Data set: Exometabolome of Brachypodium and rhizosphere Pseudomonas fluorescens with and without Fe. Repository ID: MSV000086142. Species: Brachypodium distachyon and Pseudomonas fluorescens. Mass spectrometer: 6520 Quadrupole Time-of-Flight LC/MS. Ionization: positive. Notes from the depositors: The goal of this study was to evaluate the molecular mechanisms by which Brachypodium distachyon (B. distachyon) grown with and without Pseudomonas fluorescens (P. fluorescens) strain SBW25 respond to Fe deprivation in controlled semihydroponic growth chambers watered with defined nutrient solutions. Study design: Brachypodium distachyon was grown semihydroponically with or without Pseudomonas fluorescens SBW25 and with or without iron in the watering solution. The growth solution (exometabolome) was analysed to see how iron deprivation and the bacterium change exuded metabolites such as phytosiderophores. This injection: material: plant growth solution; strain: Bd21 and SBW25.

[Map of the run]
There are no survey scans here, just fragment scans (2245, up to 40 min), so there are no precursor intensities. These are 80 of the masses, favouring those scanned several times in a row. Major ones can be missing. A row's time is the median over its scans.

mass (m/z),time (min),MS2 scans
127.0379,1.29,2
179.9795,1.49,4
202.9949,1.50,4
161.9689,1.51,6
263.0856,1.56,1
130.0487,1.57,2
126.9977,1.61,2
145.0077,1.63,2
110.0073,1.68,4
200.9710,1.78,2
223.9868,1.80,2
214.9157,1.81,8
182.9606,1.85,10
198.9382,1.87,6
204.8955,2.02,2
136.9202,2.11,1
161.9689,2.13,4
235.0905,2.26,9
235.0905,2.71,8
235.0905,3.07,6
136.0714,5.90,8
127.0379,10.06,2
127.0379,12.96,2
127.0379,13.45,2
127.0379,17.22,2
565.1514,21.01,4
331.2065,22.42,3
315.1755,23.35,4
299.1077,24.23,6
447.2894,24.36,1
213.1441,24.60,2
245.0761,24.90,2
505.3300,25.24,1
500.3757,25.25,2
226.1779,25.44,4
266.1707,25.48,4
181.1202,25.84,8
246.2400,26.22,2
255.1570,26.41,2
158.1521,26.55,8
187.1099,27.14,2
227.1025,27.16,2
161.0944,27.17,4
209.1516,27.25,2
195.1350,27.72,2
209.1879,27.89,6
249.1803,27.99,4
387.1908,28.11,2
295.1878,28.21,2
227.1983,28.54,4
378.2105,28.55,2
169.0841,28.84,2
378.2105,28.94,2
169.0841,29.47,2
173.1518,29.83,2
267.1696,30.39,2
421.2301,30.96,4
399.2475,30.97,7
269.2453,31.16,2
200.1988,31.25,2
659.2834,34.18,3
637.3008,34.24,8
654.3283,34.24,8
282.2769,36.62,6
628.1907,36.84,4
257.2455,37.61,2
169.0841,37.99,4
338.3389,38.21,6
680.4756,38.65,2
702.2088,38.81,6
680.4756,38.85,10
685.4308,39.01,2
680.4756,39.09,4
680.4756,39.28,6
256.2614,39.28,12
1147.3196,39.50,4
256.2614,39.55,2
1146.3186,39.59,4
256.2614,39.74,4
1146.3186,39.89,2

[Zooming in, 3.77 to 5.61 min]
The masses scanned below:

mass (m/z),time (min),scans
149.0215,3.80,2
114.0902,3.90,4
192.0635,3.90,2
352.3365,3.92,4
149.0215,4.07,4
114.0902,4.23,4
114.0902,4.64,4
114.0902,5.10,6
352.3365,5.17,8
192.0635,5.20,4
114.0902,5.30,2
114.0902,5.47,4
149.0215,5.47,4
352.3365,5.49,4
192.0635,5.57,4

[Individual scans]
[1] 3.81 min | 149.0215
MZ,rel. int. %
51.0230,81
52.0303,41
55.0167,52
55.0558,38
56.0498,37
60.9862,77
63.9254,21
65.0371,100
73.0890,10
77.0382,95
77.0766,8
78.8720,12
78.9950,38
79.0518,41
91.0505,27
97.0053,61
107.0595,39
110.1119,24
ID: Ion formula probably C8H5O3+. A better scan would help confirm this. Much of the strong signal is not assigned to this ion.

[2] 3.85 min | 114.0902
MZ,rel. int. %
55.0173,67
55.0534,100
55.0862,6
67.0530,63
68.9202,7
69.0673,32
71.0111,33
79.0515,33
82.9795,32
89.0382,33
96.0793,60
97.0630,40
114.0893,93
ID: Ion C6H12NO+, likely [M+H]+ of C6H11NO; structure open.
Candidates for C6H11NO [M+H]+, with the chance of each: 11% Caprolactam, OC1=NCCCCC1; 4% 1-azaspiro[3.3]heptan-3-ol, OC1CNC12CCC2; 85% other
Fragment ions: m/z 114.0893 C6H12NO+ precursor; m/z 97.0630 C6H9O+ (loss of NH3); m/z 96.0793 C6H10N+ (loss of H2O); m/z 67.0530 C5H7+ (loss of CH5NO); m/z 55.0534 C4H7+ (loss of C2H5NO); m/z 55.0173 C3H3O+ (loss of C3H9N)

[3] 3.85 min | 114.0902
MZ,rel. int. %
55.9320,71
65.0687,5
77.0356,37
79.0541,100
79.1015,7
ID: The ion is C6H12NO+. Much of the strong signal is not assigned to this ion.

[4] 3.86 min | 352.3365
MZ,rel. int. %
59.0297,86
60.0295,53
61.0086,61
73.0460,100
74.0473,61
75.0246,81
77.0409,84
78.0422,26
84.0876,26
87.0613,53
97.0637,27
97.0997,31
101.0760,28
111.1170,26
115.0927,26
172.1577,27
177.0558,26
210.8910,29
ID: By mass alone: 97.0997 C7H13+.

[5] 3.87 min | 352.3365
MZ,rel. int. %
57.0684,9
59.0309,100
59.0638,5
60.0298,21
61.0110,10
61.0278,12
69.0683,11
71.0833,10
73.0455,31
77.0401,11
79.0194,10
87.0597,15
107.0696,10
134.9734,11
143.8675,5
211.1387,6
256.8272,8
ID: By mass alone: 107.0696 C4H11O3+, 69.0683 C5H9+, 61.0278 C2H5O2+, 57.0684 C4H9+.

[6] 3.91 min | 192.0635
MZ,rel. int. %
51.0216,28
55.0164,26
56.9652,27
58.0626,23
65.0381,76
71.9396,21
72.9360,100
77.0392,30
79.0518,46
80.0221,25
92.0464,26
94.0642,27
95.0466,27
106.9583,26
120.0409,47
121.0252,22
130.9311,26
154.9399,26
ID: The ion is C10H10NO3+. A better scan would help confirm this. Much of the strong signal is not assigned to this ion.

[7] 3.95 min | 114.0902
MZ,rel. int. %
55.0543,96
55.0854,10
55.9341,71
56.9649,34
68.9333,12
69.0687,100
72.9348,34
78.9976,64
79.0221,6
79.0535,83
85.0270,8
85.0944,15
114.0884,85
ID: Tentative formulas, best first: C6H12NO+ 0.28. Mass differences fit H2O + NH3 to 79.0535, CH3NO to 69.0687. By mass alone: 69.0687 C5H9+, 55.0543 C4H7+.

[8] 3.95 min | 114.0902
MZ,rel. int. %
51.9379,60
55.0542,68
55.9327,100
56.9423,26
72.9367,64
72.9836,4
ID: The ion is C6H12NO+. A better scan would help confirm this. Much of the strong signal is not assigned to this ion.

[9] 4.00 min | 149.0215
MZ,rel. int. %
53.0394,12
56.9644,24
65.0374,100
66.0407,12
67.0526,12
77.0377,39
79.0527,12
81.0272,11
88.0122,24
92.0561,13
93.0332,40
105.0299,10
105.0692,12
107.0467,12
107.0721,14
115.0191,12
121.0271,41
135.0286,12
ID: The ion is C8H5O3+.
Fragment ions: m/z 121.0271 C7H5O2+ (loss of CO); m/z 93.0332 C6H5O+ (loss of C2O2); m/z 77.0377 C6H5+ (loss of C2O3); m/z 65.0374 C5H5+ (loss of C3O3)

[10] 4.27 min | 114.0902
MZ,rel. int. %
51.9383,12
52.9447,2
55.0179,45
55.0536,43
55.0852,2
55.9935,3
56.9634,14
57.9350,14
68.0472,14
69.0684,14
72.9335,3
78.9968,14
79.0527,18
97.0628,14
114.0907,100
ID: The ion is C6H12NO+.
Fragment ions: m/z 114.0907 C6H12NO+ precursor; m/z 79.0527 C6H7+ (loss of H2O + NH3); m/z 69.0684 C5H9+ (loss of CH3NO); m/z 55.0536 C4H7+ (loss of C2H5NO); m/z 55.0179 C3H3O+ (loss of C3H9N)

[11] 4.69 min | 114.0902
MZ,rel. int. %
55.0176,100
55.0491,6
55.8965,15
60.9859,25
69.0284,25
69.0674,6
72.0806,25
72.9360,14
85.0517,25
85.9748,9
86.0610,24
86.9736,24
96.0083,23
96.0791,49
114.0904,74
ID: Ion C6H12NO+, likely [M+H]+ of C6H11NO; structure open.
Fragment ions: m/z 114.0904 C6H12NO+ precursor; m/z 96.0791 C6H10N+ (loss of H2O); m/z 72.0806 C4H10N+ (loss of C2H2O); m/z 55.0176 C3H3O+ (loss of C3H9N)

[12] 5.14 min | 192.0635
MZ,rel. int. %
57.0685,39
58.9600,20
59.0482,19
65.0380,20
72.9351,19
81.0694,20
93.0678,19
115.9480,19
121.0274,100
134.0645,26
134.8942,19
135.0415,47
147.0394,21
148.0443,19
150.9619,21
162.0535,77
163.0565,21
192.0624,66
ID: Mass differences fit CH2O to 162.0535. By mass alone: 81.0694 C6H9+, 65.0380 C5H5+, 59.0482 C3H7O+, 57.0685 C4H9+.

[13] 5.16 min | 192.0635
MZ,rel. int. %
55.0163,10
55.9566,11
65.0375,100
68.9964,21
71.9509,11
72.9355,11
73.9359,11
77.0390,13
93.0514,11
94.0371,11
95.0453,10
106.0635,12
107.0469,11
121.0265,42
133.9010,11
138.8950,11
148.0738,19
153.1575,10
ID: Ion C10H10NO3+, likely [M+H]+ of C10H9NO3; structure open.
Fragment ions: m/z 148.0738 C9H10NO+ (loss of CO2); m/z 121.0265 C7H5O2+ (loss of C3H5NO); m/z 106.0635 C7H8N+ (loss of C3H2O3); m/z 77.0390 C6H5+ (loss of C4H5NO3); m/z 68.9964 C3HO2+ (loss of C7H9NO); m/z 65.0375 C5H5+ (loss of C5H5NO3)

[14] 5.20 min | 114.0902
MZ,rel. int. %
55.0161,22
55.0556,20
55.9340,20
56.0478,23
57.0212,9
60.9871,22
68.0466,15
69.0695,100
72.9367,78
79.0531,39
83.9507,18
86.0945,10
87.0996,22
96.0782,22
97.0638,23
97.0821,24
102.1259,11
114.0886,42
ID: The ion is C6H12NO+.

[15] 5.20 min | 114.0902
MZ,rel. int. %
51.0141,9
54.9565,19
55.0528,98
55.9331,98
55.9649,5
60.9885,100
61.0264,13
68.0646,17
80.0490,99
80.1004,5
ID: Ion C6H12NO+, likely [M+H]+ of C6H11NO; structure open. Much of the strong signal is not assigned to this ion.

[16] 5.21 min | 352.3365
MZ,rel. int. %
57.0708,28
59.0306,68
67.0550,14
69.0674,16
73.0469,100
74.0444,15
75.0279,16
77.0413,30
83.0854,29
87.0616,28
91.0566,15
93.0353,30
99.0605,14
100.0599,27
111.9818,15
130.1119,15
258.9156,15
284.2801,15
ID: By mass alone: 83.0854 C6H11+.

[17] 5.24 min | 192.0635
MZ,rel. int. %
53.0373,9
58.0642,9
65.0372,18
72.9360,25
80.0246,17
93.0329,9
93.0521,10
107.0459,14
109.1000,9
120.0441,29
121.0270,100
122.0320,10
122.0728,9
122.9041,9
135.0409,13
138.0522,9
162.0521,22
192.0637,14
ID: Ion formula probably C10H10NO3+.
Fragment ions: m/z 192.0637 C10H10NO3+ precursor; m/z 121.0270 C7H5O2+ (loss of C3H5NO); m/z 120.0441 C7H6NO+ (loss of C3H4O2); m/z 93.0329 C6H5O+ (loss of C4H5NO2); m/z 80.0246 C5H4O+•; m/z 65.0372 C5H5+ (loss of C5H5NO3); m/z 53.0373 C4H5+ (loss of C6H5NO3)

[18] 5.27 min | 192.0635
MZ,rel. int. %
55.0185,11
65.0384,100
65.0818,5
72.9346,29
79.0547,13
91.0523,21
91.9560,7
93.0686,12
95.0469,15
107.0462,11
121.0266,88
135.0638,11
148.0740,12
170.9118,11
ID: Ion C10H10NO3+, likely [M+H]+ of C10H9NO3; structure open.
Fragment ions: m/z 148.0740 C9H10NO+ (loss of CO2); m/z 121.0266 C7H5O2+ (loss of C3H5NO); m/z 93.0686 C7H9+ (loss of C3HNO3); m/z 65.0384 C5H5+ (loss of C5H5NO3)

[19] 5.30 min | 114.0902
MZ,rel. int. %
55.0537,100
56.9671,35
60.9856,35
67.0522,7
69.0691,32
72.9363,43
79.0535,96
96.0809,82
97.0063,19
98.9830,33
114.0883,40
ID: The ion is C6H12NO+.
Candidates for C6H11NO [M+H]+, with the chance of each: 11% Caprolactam, OC1=NCCCCC1; 89% other
Fragment ions: m/z 96.0809 C6H10N+ (loss of H2O); m/z 79.0535 C6H7+ (loss of H2O + NH3); m/z 69.0691 C5H9+ (loss of CH3NO); m/z 55.0537 C4H7+ (loss of C2H5NO)

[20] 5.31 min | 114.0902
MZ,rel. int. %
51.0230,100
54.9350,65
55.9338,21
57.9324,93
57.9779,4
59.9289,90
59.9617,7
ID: Ion formula probably C6H12NO+. Much of the strong signal is not assigned to this ion.

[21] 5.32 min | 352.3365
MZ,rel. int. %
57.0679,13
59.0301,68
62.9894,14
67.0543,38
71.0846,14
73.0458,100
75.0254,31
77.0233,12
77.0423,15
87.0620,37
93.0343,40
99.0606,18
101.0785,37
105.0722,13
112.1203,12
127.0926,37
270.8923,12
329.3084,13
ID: By mass alone: 77.0233 C2H5O3+, 71.0846 C5H11+, 67.0543 C5H7+.

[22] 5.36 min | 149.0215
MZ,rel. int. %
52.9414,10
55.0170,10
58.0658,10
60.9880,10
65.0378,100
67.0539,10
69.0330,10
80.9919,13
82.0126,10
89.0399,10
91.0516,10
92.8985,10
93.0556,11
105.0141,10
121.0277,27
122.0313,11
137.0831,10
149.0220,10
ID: Ion formula probably C8H5O3+.
Fragment ions: m/z 149.0220 C8H5O3+ precursor; m/z 121.0277 C7H5O2+ (loss of CO); m/z 65.0378 C5H5+ (loss of C3O3)

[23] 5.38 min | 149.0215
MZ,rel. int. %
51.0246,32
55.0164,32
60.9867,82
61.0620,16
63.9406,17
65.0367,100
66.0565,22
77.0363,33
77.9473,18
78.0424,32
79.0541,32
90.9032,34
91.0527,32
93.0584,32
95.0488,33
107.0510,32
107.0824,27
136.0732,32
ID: Ion formula probably C8H5O3+. A better scan would help confirm this. Much of the strong signal is not assigned to this ion.

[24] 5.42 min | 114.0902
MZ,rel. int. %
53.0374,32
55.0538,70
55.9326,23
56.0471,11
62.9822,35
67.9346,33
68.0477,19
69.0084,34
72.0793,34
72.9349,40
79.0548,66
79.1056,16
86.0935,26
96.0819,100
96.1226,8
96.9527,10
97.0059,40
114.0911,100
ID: Ion C6H12NO+, likely [M+H]+ of C6H11NO; structure open.

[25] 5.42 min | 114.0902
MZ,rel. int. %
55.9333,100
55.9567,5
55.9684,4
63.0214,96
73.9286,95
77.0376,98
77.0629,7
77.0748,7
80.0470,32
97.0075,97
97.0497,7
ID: The ion is C6H12NO+. A better scan would help confirm this. Much of the strong signal is not assigned to this ion.

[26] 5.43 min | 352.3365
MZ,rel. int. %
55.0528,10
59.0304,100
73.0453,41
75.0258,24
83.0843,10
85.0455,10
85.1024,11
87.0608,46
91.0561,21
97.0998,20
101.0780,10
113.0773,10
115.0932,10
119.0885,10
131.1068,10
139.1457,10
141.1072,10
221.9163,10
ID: By mass alone: 97.0998 C7H13+, 83.0843 C6H11+, 55.0528 C4H7+.

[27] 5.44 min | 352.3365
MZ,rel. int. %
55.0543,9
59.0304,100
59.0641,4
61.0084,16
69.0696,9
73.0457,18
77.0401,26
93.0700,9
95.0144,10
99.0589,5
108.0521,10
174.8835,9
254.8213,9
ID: By mass alone: 93.0700 C7H9+, 69.0696 C5H9+, 55.0543 C4H7+.

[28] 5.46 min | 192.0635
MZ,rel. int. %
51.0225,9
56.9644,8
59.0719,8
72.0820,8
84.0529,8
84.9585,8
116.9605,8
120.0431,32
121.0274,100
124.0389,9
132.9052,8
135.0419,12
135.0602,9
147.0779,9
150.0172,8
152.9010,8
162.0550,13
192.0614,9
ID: Ion C10H10NO3+, likely [M+H]+ of C10H9NO3; structure open.
Fragment ions: m/z 150.0172 C7H4NO3+ (loss of C3H6); m/z 135.0419 C8H7O2+ (loss of C2H3NO); m/z 124.0389 C6H6NO2+ (loss of C4H4O); m/z 121.0274 C7H5O2+ (loss of C3H5NO); m/z 120.0431 C7H6NO+ (loss of C3H4O2); m/z 51.0225 C4H3+ (loss of C6H7NO3)

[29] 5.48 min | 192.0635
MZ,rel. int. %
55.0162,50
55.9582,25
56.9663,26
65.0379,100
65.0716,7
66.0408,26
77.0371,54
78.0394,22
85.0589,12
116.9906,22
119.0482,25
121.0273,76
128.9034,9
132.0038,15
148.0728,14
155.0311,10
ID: Ion formula probably C10H10NO3+.
Fragment ions: m/z 121.0273 C7H5O2+ (loss of C3H5NO); m/z 119.0482 C8H7O+ (loss of C2H3NO2); m/z 77.0371 C6H5+ (loss of C4H5NO3); m/z 65.0379 C5H5+ (loss of C5H5NO3)

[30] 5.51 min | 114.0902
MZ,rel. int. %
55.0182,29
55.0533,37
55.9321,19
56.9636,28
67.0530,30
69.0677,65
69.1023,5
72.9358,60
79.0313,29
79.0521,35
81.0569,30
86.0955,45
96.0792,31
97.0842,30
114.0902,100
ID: Ion C6H12NO+, likely [M+H]+ of C6H11NO; structure open.

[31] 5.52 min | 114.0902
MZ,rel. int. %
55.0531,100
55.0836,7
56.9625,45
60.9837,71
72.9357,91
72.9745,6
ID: The ion is C6H12NO+. A better scan would help confirm this. Much of the strong signal is not assigned to this ion.

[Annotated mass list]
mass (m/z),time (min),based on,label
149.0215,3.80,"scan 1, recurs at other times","tentatively C8H5O3+ (the spectrum may be mixed) (perhaps background, or a peak's tail)"
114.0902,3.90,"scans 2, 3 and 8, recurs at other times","probably C6H11NO [M+H]+ (perhaps background, or a peak's tail)"
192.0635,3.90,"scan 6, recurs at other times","probably C10H10NO3+ (the spectrum may be mixed) (perhaps background, or a peak's tail)"
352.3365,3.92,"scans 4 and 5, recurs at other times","unknown (perhaps background, or a peak's tail)"
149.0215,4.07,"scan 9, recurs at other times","C8H5O3+ (perhaps background, or a peak's tail)"
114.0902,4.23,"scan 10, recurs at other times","C6H12NO+ (perhaps background, or a peak's tail)"
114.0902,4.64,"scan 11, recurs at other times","probably C6H11NO [M+H]+ (perhaps background, or a peak's tail)"
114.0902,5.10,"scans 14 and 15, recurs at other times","probably C6H11NO [M+H]+ (the spectrum may be mixed) (perhaps background, or a peak's tail)"
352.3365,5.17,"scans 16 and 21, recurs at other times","unknown (perhaps background, or a peak's tail)"
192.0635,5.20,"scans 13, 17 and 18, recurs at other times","probably C10H9NO3 [M+H]+ (perhaps background, or a peak's tail)"
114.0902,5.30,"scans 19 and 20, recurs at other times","C6H12NO+ (perhaps background, or a peak's tail)"
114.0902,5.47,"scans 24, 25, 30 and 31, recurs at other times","probably C6H11NO [M+H]+ (perhaps background, or a peak's tail)"
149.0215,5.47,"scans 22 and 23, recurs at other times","tentatively C8H5O3+ (perhaps background, or a peak's tail)"
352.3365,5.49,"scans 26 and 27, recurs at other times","unknown (perhaps background, or a peak's tail)"
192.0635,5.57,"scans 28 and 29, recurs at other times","probably C10H9NO3 [M+H]+ (perhaps background, or a peak's tail)"